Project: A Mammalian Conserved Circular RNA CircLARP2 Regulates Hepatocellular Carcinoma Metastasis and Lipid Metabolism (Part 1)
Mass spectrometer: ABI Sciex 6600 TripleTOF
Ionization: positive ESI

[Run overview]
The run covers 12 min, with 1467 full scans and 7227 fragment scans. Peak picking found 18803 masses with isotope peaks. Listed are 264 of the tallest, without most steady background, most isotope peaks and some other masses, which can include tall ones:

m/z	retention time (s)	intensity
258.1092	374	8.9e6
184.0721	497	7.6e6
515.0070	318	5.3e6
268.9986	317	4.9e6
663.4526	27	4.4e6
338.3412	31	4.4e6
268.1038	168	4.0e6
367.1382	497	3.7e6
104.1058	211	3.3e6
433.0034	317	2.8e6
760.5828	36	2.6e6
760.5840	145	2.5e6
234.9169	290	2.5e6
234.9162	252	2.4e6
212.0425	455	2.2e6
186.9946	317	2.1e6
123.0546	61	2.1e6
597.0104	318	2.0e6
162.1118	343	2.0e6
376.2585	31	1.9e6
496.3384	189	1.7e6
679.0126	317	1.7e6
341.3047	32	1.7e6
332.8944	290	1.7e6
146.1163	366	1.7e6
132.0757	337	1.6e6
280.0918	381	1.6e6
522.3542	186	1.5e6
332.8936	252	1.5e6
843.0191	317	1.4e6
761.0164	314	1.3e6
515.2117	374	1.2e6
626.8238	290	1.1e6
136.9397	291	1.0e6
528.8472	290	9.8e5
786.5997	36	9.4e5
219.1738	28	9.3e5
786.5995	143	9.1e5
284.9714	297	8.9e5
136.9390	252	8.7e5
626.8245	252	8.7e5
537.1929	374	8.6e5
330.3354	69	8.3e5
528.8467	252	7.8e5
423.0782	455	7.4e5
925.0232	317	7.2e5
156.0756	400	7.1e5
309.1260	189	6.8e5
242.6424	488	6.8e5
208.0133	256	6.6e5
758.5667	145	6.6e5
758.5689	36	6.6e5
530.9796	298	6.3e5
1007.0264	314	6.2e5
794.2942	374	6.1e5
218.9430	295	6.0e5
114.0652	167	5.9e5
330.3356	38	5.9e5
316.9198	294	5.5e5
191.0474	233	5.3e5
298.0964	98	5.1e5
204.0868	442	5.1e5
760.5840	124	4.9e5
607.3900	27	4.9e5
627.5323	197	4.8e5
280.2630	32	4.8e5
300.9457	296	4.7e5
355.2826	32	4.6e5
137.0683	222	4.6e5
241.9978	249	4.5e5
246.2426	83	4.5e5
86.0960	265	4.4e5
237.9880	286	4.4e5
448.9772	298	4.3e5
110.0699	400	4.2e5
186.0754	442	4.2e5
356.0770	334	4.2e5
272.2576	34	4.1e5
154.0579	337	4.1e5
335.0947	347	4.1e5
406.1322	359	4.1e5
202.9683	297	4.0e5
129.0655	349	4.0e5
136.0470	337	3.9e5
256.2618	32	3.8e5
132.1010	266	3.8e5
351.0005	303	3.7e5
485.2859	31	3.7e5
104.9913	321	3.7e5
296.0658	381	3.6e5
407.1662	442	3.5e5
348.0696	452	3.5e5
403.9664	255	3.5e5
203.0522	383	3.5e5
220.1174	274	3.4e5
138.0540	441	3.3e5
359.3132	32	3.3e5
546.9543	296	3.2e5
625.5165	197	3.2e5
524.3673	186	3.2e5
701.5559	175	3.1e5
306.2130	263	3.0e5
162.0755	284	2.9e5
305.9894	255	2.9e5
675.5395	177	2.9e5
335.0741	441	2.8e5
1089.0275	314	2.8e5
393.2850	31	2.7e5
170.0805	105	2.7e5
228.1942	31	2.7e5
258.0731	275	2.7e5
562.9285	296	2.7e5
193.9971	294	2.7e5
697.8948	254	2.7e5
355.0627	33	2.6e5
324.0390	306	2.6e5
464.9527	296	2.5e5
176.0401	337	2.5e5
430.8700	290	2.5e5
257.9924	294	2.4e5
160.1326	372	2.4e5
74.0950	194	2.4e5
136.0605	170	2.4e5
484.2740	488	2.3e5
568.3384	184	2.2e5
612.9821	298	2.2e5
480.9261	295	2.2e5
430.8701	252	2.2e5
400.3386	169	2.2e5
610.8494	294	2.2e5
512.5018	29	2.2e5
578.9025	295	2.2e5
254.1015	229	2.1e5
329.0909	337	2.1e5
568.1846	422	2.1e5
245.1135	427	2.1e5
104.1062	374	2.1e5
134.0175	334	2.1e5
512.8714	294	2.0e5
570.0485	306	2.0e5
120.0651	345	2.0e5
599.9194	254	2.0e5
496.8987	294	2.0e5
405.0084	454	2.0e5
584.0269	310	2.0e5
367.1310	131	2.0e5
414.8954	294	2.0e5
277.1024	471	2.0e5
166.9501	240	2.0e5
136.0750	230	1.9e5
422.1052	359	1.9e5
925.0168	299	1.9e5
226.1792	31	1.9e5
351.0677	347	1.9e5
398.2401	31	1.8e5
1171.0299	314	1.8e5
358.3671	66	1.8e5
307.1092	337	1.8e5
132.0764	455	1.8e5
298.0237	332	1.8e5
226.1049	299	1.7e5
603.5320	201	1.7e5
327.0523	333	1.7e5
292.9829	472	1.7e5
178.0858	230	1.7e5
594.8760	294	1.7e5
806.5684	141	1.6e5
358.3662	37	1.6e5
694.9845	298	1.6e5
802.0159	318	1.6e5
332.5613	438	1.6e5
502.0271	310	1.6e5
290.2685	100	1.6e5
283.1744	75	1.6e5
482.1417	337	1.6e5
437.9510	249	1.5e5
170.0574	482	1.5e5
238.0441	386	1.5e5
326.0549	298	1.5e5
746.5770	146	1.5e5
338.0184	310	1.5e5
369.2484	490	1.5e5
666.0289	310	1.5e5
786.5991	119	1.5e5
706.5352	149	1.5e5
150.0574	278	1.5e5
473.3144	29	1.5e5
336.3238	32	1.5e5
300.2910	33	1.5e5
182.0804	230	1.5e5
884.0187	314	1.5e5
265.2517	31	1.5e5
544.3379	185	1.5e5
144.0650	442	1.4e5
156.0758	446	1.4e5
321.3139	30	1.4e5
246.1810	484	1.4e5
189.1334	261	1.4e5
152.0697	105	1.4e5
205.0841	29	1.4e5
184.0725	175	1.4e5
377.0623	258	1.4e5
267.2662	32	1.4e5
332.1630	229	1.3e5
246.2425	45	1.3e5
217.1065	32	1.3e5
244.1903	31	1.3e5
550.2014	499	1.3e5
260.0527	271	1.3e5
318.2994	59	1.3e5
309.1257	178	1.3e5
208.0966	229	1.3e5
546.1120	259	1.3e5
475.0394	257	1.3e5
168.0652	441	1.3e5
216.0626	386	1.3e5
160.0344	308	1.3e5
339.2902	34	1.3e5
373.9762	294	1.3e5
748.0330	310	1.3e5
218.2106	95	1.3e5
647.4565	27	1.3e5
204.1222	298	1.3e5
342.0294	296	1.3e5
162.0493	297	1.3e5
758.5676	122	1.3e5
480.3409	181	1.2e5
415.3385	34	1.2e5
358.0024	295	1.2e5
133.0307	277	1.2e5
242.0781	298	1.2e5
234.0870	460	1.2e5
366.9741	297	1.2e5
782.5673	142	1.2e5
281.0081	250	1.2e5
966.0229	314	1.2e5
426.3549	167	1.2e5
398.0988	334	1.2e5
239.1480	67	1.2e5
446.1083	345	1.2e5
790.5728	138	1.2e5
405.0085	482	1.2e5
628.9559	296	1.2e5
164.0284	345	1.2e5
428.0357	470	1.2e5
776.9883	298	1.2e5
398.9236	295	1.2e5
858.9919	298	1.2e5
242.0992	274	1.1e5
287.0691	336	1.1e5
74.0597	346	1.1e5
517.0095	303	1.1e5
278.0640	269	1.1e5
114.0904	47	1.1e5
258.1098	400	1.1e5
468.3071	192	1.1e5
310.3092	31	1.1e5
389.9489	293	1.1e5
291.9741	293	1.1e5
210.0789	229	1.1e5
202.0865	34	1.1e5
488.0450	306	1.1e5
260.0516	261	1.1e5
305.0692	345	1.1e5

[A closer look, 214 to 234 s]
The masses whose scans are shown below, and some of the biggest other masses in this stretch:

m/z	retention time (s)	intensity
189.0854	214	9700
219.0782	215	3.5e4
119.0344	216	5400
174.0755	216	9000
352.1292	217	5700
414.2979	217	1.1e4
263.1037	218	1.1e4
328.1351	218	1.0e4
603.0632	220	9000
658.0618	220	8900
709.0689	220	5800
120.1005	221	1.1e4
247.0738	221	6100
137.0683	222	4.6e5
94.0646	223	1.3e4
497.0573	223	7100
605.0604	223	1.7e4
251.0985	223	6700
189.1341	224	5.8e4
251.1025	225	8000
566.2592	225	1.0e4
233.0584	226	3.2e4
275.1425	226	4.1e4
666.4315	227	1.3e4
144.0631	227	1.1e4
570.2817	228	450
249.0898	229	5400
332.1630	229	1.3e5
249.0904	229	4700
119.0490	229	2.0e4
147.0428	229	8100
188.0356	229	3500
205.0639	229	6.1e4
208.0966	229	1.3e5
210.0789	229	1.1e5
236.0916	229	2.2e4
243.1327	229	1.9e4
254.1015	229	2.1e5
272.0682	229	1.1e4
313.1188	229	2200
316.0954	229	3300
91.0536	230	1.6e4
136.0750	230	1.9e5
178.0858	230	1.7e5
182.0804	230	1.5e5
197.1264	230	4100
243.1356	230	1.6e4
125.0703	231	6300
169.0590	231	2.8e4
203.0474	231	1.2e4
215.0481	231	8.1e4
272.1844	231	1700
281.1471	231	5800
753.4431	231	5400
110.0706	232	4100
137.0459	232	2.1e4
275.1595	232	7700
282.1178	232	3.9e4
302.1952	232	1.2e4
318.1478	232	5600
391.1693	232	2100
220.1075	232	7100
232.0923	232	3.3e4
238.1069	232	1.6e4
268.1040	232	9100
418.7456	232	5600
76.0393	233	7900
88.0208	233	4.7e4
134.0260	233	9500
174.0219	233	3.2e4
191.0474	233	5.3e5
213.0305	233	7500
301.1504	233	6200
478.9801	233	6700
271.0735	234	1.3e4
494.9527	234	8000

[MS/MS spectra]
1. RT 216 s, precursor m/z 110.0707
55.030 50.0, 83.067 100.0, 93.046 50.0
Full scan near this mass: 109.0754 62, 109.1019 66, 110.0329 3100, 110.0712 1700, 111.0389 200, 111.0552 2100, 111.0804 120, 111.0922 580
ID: Likely formula C5H7N3 ([M+H]+, ion C5H8N3+). The spectrum may be mixed.

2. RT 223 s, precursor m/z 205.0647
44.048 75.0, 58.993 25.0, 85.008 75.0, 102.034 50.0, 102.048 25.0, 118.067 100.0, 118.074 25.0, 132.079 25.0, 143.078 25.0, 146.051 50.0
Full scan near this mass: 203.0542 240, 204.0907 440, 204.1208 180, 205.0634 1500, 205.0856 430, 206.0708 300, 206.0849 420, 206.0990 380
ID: Ion formula C7H13N2O3S+; adduct and structure open. A better scan would help confirm this. Some main peaks are unassigned, so the spectrum may be mixed.

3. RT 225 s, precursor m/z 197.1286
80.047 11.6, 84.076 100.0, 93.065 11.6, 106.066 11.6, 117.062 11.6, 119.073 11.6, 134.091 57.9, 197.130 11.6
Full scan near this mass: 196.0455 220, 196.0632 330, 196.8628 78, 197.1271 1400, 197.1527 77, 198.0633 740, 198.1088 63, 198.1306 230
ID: Ion formula C10H17N2O2+; adduct and structure open. A better scan would help confirm this. Some main peaks are unassigned, so the spectrum may be mixed.

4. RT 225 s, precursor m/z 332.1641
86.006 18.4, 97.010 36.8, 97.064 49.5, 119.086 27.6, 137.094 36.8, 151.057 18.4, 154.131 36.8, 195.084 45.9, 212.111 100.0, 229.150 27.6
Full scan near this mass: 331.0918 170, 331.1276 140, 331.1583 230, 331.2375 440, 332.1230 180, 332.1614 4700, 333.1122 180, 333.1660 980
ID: Low-mass fragments fit 119.086 C9H11+. Candidate ion formulas, none certain: C14H26N3O4S+, score 0.14. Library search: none.

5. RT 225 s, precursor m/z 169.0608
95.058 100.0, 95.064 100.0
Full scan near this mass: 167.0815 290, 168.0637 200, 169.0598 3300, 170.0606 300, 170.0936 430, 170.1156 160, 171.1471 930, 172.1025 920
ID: Ion formula C7H9N2O3+; adduct and structure open. A better scan would help confirm this.

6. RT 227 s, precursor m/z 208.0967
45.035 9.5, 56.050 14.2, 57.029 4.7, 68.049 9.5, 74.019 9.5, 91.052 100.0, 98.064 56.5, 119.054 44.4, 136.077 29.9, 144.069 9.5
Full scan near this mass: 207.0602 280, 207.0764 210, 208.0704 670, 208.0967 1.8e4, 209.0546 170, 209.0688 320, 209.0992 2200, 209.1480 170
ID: Ion formula C11H14NO3+; adduct and structure open. A better scan would help confirm this. Some main peaks are unassigned, so the spectrum may be mixed.

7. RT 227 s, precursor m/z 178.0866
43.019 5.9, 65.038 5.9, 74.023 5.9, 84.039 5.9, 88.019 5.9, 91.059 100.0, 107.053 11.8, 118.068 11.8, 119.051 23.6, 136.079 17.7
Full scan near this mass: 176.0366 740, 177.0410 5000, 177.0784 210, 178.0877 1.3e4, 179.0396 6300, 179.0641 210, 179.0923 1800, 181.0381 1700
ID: Best ion formula, uncertain: C10H12NO2+. Some main peaks are unassigned, so the spectrum may be mixed.

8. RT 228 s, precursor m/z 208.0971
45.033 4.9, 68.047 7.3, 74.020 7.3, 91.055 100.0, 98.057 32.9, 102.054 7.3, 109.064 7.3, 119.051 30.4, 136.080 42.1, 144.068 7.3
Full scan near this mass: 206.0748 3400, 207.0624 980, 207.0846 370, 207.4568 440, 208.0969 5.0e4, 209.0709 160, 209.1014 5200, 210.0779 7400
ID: Ion formula C11H14NO3+; adduct and structure open.

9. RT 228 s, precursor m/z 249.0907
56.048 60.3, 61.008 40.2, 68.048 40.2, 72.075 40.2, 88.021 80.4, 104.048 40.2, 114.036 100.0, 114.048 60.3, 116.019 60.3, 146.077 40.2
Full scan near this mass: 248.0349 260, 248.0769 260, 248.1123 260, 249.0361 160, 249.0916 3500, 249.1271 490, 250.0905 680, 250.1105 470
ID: Best ion formula, uncertain: C9H17N2O4S+. A better scan would help confirm this.

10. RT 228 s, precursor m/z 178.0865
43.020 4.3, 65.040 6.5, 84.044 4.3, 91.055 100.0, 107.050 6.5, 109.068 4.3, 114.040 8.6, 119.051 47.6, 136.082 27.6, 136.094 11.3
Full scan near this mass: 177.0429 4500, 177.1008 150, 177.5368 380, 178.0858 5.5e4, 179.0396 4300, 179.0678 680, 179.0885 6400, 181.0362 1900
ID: Ion formula C10H12NO2+; adduct and structure open. A better scan would help confirm this.
Peak formulas, by exact mass:
- 107.050 C7H7O+ (loss of C3H5NO)
- 91.055 C7H7+ (loss of C3H5NO2)
- 84.044 C4H6NO+ (loss of C6H6O)

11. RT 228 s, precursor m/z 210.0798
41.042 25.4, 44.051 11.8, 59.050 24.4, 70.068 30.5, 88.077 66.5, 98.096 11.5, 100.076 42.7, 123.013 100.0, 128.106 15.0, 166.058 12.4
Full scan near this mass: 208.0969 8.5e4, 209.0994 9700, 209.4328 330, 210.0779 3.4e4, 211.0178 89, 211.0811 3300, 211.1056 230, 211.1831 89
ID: Low-mass fragments fit 100.076 C5H10NO+, 98.096 C6H12N+. No formula scored well. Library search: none.

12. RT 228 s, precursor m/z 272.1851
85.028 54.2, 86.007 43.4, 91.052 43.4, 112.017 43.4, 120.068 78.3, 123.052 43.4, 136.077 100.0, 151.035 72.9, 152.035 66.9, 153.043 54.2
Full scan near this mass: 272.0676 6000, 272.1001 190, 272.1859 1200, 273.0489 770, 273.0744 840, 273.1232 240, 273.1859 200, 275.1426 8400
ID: Ion formula C14H26NO4+; adduct and structure open. A better scan would help confirm this. Some main peaks are unassigned, so the spectrum may be mixed. The spectrum may be mixed.

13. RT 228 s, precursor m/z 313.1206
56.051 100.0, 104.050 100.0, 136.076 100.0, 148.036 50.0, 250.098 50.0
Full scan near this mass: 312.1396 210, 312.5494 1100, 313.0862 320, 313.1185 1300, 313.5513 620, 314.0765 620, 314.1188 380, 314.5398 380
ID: Best ion formula, uncertain: C14H21N2O4S+. The spectrum may be mixed.
Peak formulas, by exact mass:
- 136.076 C8H10NO+
- 104.050 C7H6N+

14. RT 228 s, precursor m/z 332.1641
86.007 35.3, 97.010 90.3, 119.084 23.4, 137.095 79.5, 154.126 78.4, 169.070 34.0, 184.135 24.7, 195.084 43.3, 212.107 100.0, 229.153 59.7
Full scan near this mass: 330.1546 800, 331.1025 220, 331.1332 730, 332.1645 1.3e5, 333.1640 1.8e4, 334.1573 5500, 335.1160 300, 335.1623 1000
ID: No formula scored well. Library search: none.

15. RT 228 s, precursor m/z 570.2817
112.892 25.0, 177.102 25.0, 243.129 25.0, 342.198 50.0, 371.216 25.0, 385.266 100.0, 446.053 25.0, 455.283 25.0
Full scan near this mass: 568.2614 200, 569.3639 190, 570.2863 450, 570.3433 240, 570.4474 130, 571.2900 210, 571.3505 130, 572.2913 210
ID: A weak lead: LPS 22:6, C28H44NO9P, [M+H]+. The spectrum may be mixed.
Peak formulas, by exact mass:
- 371.216 C16H36O7P+

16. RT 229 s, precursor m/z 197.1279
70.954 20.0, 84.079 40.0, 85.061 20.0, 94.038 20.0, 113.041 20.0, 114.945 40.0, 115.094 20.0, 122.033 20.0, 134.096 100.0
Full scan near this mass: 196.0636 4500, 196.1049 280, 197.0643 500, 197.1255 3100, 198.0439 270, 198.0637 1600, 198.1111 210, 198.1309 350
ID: Best ion formula, uncertain: C10H17N2O2+. Some main peaks are unassigned, so the spectrum may be mixed.

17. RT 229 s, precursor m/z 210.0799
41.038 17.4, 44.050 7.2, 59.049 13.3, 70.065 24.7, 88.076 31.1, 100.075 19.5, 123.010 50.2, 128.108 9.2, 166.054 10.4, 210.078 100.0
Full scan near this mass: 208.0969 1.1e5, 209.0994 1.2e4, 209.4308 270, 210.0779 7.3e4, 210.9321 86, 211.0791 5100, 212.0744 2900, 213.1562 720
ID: [M+H]+ of C7H15NO4S, probably 3[N-Morpholino]propane sulfonic acid, O=S(=O)(O)CCCN1CCOCC1.
Peak formulas, by exact mass:
- 210.078 C7H16NO4S+ (precursor)
- 128.108 C7H14NO+ (piece *CCCN1CCOCC1)
- 123.010 C3H7O3S+ (loss of C4H9NO)
- 100.075 C5H10NO+ methylene-morpholinium
- 88.076 C4H10NO+ (piece *N1CCOCC1)
- 70.065 C4H8N+
- 59.049 C3H7O+
- 44.050 C2H6N+
- 41.038 C3H5+
Chance of each structure for C7H15NO4S [M+H]+:
- 3[N-Morpholino]propane sulfonic acid, O=S(=O)(O)CCCN1CCOCC1 84%
- none of these 16%

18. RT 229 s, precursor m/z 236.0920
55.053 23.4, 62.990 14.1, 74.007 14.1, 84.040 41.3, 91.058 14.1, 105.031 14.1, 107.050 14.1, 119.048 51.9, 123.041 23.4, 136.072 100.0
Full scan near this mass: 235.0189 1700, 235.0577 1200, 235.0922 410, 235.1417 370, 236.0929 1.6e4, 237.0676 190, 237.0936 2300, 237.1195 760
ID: Best ion formula, uncertain: C12H14NO4+.

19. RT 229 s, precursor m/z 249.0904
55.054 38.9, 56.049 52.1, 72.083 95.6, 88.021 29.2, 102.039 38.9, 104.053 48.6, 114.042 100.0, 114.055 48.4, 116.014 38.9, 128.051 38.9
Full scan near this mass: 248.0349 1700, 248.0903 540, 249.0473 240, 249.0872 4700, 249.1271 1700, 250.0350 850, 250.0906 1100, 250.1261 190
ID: Best ion formula, uncertain: C9H17N2O4S+. Class: Carboxylic acids and derivatives. A better scan would help confirm this.
Peak formulas, by exact mass:
- 114.055 C5H8NO2+
- 104.053 C4H10NS+
- 88.021 C3H6NS+
- 56.049 C3H6N+
- 55.054 C4H7+
Chance of each structure for C9H16N2O4S [M+H]+:
- 2-[(2-acetamidoacetyl)amino]-4-methylsulfanylbutanoic acid, CSCCC(NC(=O)CNC(C)=O)C(=O)O 11%
- CSCCC(NC(=O)C(N)C(C)=O)C(=O)O (in silico) 3%
- none of these 86%

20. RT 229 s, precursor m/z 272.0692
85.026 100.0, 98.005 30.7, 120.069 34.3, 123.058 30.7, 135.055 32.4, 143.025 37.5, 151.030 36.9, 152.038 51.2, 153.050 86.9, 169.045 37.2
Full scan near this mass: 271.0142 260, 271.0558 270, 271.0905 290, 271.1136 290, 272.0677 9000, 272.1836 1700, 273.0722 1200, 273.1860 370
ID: Mass differences fit C5H7NO3 to 143.025. No formula scored well. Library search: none.

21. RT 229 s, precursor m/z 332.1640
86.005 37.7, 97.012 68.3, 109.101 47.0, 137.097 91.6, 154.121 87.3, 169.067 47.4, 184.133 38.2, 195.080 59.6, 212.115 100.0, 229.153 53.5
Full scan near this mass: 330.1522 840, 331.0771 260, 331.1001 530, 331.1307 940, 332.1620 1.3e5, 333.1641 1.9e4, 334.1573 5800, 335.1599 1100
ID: Low-mass fragments fit 137.097 C9H13O+, 109.101 C8H13+. No formula scored well. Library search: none.

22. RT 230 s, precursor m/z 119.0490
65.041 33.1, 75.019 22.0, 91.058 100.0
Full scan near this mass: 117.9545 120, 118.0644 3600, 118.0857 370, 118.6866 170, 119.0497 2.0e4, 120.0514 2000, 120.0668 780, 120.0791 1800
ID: Ion formula C8H7O+; adduct and structure open. A better scan would help confirm this.

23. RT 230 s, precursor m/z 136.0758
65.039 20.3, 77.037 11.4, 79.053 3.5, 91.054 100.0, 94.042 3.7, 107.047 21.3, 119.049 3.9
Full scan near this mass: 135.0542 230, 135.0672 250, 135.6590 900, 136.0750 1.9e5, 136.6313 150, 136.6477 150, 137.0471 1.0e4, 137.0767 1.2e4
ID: Ion formula C8H10NO+; adduct and structure open. Class: Phenols.
Peak formulas, by exact mass:
- 91.054 C7H7+ (loss of CH3NO)
- 65.039 C5H5+ (loss of C3H5NO)

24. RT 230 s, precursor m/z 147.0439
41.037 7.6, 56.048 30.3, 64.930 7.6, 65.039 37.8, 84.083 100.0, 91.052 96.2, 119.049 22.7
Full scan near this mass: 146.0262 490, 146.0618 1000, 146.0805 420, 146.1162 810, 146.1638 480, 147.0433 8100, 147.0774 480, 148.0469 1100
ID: Ion formula C9H7O2+; adduct and structure open. A better scan would help confirm this. Some main peaks are unassigned, so the spectrum may be mixed.

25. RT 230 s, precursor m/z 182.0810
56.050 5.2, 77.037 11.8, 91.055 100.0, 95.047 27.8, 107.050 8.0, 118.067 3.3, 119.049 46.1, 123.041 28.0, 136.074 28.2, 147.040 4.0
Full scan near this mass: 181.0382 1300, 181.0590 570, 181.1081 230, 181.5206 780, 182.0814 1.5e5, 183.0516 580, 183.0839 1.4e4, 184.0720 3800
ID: Likely formula C9H8O3 ([M+NH4]+, ion C9H12NO3+). This ion alone may not settle the call.
Peak formulas, by exact mass:
- 119.049 C8H7O+ (loss of CH5NO2)
- 107.050 C7H7O+ (loss of C2H5NO2)
- 91.055 C7H7+ (loss of C2H5NO3)

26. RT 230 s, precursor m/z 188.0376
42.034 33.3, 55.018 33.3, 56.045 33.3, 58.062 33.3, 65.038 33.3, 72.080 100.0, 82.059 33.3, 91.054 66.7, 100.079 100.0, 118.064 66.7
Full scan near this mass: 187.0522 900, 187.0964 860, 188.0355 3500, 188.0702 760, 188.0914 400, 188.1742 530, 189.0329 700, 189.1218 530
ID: Best ion formula, uncertain: C7H10NO3S+. This ion alone may not settle the call. Some main peaks are unassigned, so the spectrum may be mixed.

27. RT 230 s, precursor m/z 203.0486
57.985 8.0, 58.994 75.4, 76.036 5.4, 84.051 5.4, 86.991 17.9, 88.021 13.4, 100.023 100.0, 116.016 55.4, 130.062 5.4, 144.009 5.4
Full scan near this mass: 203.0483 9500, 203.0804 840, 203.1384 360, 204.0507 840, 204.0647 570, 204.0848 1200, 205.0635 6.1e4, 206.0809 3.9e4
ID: Best ion formula, uncertain: C7H11N2O3S+. This spectrum alone may not be enough to confirm it.
Peak formulas, by exact mass:
- 116.016 C4H6NOS+ (loss of C3H5NO2)
- 88.021 C3H6NS+
- 58.994 C2H3S+
Chance of each structure for C7H10N2O3S [M+H]+:
- CC1=NC(C(=O)NCC(=O)O)CS1 (in silico) 10%
- none of these 90%

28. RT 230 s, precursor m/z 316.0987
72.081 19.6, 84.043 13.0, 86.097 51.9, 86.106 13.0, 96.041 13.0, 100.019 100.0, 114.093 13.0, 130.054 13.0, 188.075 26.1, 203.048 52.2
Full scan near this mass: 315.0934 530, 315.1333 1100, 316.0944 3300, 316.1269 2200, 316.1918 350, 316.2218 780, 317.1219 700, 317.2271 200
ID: Low-mass fragments fit 86.097 C5H12N+, 72.081 C4H10N+. Commonly read as 86.097 (leucine or isoleucine immonium), though other structures fit. No formula scored well. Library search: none.

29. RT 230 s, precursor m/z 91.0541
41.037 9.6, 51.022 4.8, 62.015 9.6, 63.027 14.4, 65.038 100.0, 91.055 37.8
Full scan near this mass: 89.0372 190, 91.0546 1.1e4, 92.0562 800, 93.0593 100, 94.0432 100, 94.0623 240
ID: Comes out with scan 25, whose fragments include this mass, so it may be a piece broken off in the ion source. Without that clue: Ion formula C7H7+; adduct and structure open.
Peak formulas, by exact mass:
- 91.055 C7H7+ (precursor)
- 65.038 C5H5+ (loss of C2H2)
- 51.022 C4H3+ (loss of C3H4)
- 41.037 C3H5+ (loss of C4H2)

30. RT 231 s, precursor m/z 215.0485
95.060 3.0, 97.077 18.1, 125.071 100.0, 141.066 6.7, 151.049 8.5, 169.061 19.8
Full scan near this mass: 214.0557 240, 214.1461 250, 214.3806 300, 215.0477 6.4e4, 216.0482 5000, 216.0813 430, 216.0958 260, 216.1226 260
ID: Best ion formula, uncertain: C8H11N2O3S+.
Peak formulas, by exact mass:
- 169.061 C7H9N2O3+ (loss of CH2S)
- 151.049 C7H7N2O2+ (loss of CH4OS)
- 141.066 C6H9N2O2+ (loss of C2H2OS)
- 125.071 C6H9N2O+ (loss of C2H2O2S)
- 97.077 C5H9N2+

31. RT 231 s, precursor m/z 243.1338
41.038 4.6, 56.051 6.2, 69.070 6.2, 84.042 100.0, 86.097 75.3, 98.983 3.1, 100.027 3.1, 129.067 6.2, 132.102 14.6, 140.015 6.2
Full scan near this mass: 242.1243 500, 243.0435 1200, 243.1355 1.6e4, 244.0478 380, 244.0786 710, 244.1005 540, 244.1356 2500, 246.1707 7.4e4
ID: Ion formula C11H19N2O4+; adduct and structure open. A better scan would help confirm this.

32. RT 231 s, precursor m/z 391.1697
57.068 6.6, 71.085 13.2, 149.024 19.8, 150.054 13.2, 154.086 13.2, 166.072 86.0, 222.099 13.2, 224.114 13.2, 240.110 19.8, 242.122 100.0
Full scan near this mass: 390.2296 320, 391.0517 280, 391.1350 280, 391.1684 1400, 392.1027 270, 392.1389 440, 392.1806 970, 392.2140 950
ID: Low-mass fragments fit 71.085 C5H11+. Candidate ion formulas, none certain: C16H27N2O9+, score 0.18. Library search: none. The spectrum may be mixed.

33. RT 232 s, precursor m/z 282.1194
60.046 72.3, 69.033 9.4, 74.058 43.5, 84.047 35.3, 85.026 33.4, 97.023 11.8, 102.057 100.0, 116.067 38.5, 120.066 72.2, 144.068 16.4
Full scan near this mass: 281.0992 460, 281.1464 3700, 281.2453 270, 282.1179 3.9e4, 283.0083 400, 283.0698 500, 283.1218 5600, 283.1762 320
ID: Mass differences fit C6H10O5 to 120.066, C6H12O6 to 102.057. No formula scored well. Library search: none.

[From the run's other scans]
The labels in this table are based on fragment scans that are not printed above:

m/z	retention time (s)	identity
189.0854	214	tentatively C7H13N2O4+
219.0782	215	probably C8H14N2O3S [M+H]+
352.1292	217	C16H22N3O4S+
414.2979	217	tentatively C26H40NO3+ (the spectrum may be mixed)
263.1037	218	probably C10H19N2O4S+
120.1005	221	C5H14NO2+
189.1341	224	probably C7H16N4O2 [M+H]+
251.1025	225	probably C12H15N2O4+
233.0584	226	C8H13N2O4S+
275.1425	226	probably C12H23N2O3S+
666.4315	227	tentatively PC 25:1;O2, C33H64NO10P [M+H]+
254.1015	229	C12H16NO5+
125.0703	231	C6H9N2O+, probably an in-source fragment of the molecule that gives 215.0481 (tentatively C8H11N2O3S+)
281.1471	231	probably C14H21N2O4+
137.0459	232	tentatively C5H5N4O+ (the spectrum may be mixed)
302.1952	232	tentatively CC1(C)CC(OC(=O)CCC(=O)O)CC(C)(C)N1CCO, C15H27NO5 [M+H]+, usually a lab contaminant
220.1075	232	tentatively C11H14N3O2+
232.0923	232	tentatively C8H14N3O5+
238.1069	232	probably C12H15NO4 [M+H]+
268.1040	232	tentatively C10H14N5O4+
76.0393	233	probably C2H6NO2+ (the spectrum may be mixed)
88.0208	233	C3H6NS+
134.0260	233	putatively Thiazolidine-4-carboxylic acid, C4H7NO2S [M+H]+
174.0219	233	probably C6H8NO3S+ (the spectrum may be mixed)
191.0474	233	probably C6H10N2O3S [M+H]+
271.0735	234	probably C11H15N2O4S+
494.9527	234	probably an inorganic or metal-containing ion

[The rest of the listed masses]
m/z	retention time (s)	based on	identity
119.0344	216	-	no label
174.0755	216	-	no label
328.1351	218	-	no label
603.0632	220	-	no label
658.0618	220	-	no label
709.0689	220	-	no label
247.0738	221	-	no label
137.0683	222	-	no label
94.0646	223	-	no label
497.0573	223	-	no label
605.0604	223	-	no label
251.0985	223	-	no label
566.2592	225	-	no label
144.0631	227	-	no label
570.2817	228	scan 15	tentatively LPS 22:6, C28H44NO9P [M+H]+ (the spectrum may be mixed)
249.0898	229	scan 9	tentatively C9H17N2O4S+
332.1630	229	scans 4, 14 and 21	no label
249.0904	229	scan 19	tentatively C9H17N2O4S+
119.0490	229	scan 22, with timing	C8H7O+, probably an in-source fragment of the molecule that gives 182.0804 (C9H8O3)
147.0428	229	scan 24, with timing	probably [M+H-H2O]+ of the molecule that gives 182.0804 (C9H8O3)
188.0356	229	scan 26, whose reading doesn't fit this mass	no label
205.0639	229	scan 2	probably C7H13N2O3S+ (the spectrum may be mixed)
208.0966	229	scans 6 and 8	probably C11H14NO3+ (the spectrum may be mixed)
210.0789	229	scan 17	likely 3[N-Morpholino]propane sulfonic acid, C7H15NO4S [M+H]+, usually a lab contaminant
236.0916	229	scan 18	tentatively C12H14NO4+
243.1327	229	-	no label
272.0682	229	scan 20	no label
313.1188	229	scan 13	tentatively C14H21N2O4S+ (the spectrum may be mixed)
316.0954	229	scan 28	no label
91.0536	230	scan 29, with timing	C7H7+, probably an in-source fragment of the molecule that gives 182.0804 (C9H8O3)
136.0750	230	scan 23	C8H10NO+
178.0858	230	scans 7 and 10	tentatively C10H12NO2+ (the spectrum may be mixed)
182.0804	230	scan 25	probably C9H8O3 [M+NH4]+
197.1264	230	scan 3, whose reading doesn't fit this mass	no label
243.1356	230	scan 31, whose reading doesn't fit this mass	no label
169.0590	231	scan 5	probably C7H9N2O3+
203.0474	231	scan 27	tentatively C7H11N2O3S+
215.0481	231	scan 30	tentatively C8H11N2O3S+
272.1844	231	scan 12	probably C14H26NO4+ (the spectrum may be mixed)
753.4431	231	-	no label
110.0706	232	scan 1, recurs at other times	probably C5H7N3 [M+H]+ (the spectrum may be mixed) (perhaps background, or a peak's tail)
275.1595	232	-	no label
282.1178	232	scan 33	no label
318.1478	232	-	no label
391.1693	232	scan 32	no label
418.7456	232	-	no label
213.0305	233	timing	probably [M+Na]+ of the molecule that gives 191.0474 (C6H10N2O3S)
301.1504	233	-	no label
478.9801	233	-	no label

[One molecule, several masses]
- At 230 s, 4 masses probably come from one molecule, C9H8O3: 182.0804 [M+NH4]+, 147.0428 [M+H-H2O]+, 91.0536 fragment and 119.0490 fragment.
- At 233 s, 2 masses probably come from one molecule, C6H10N2O3S: 191.0474 [M+H]+ and 213.0305 [M+Na]+.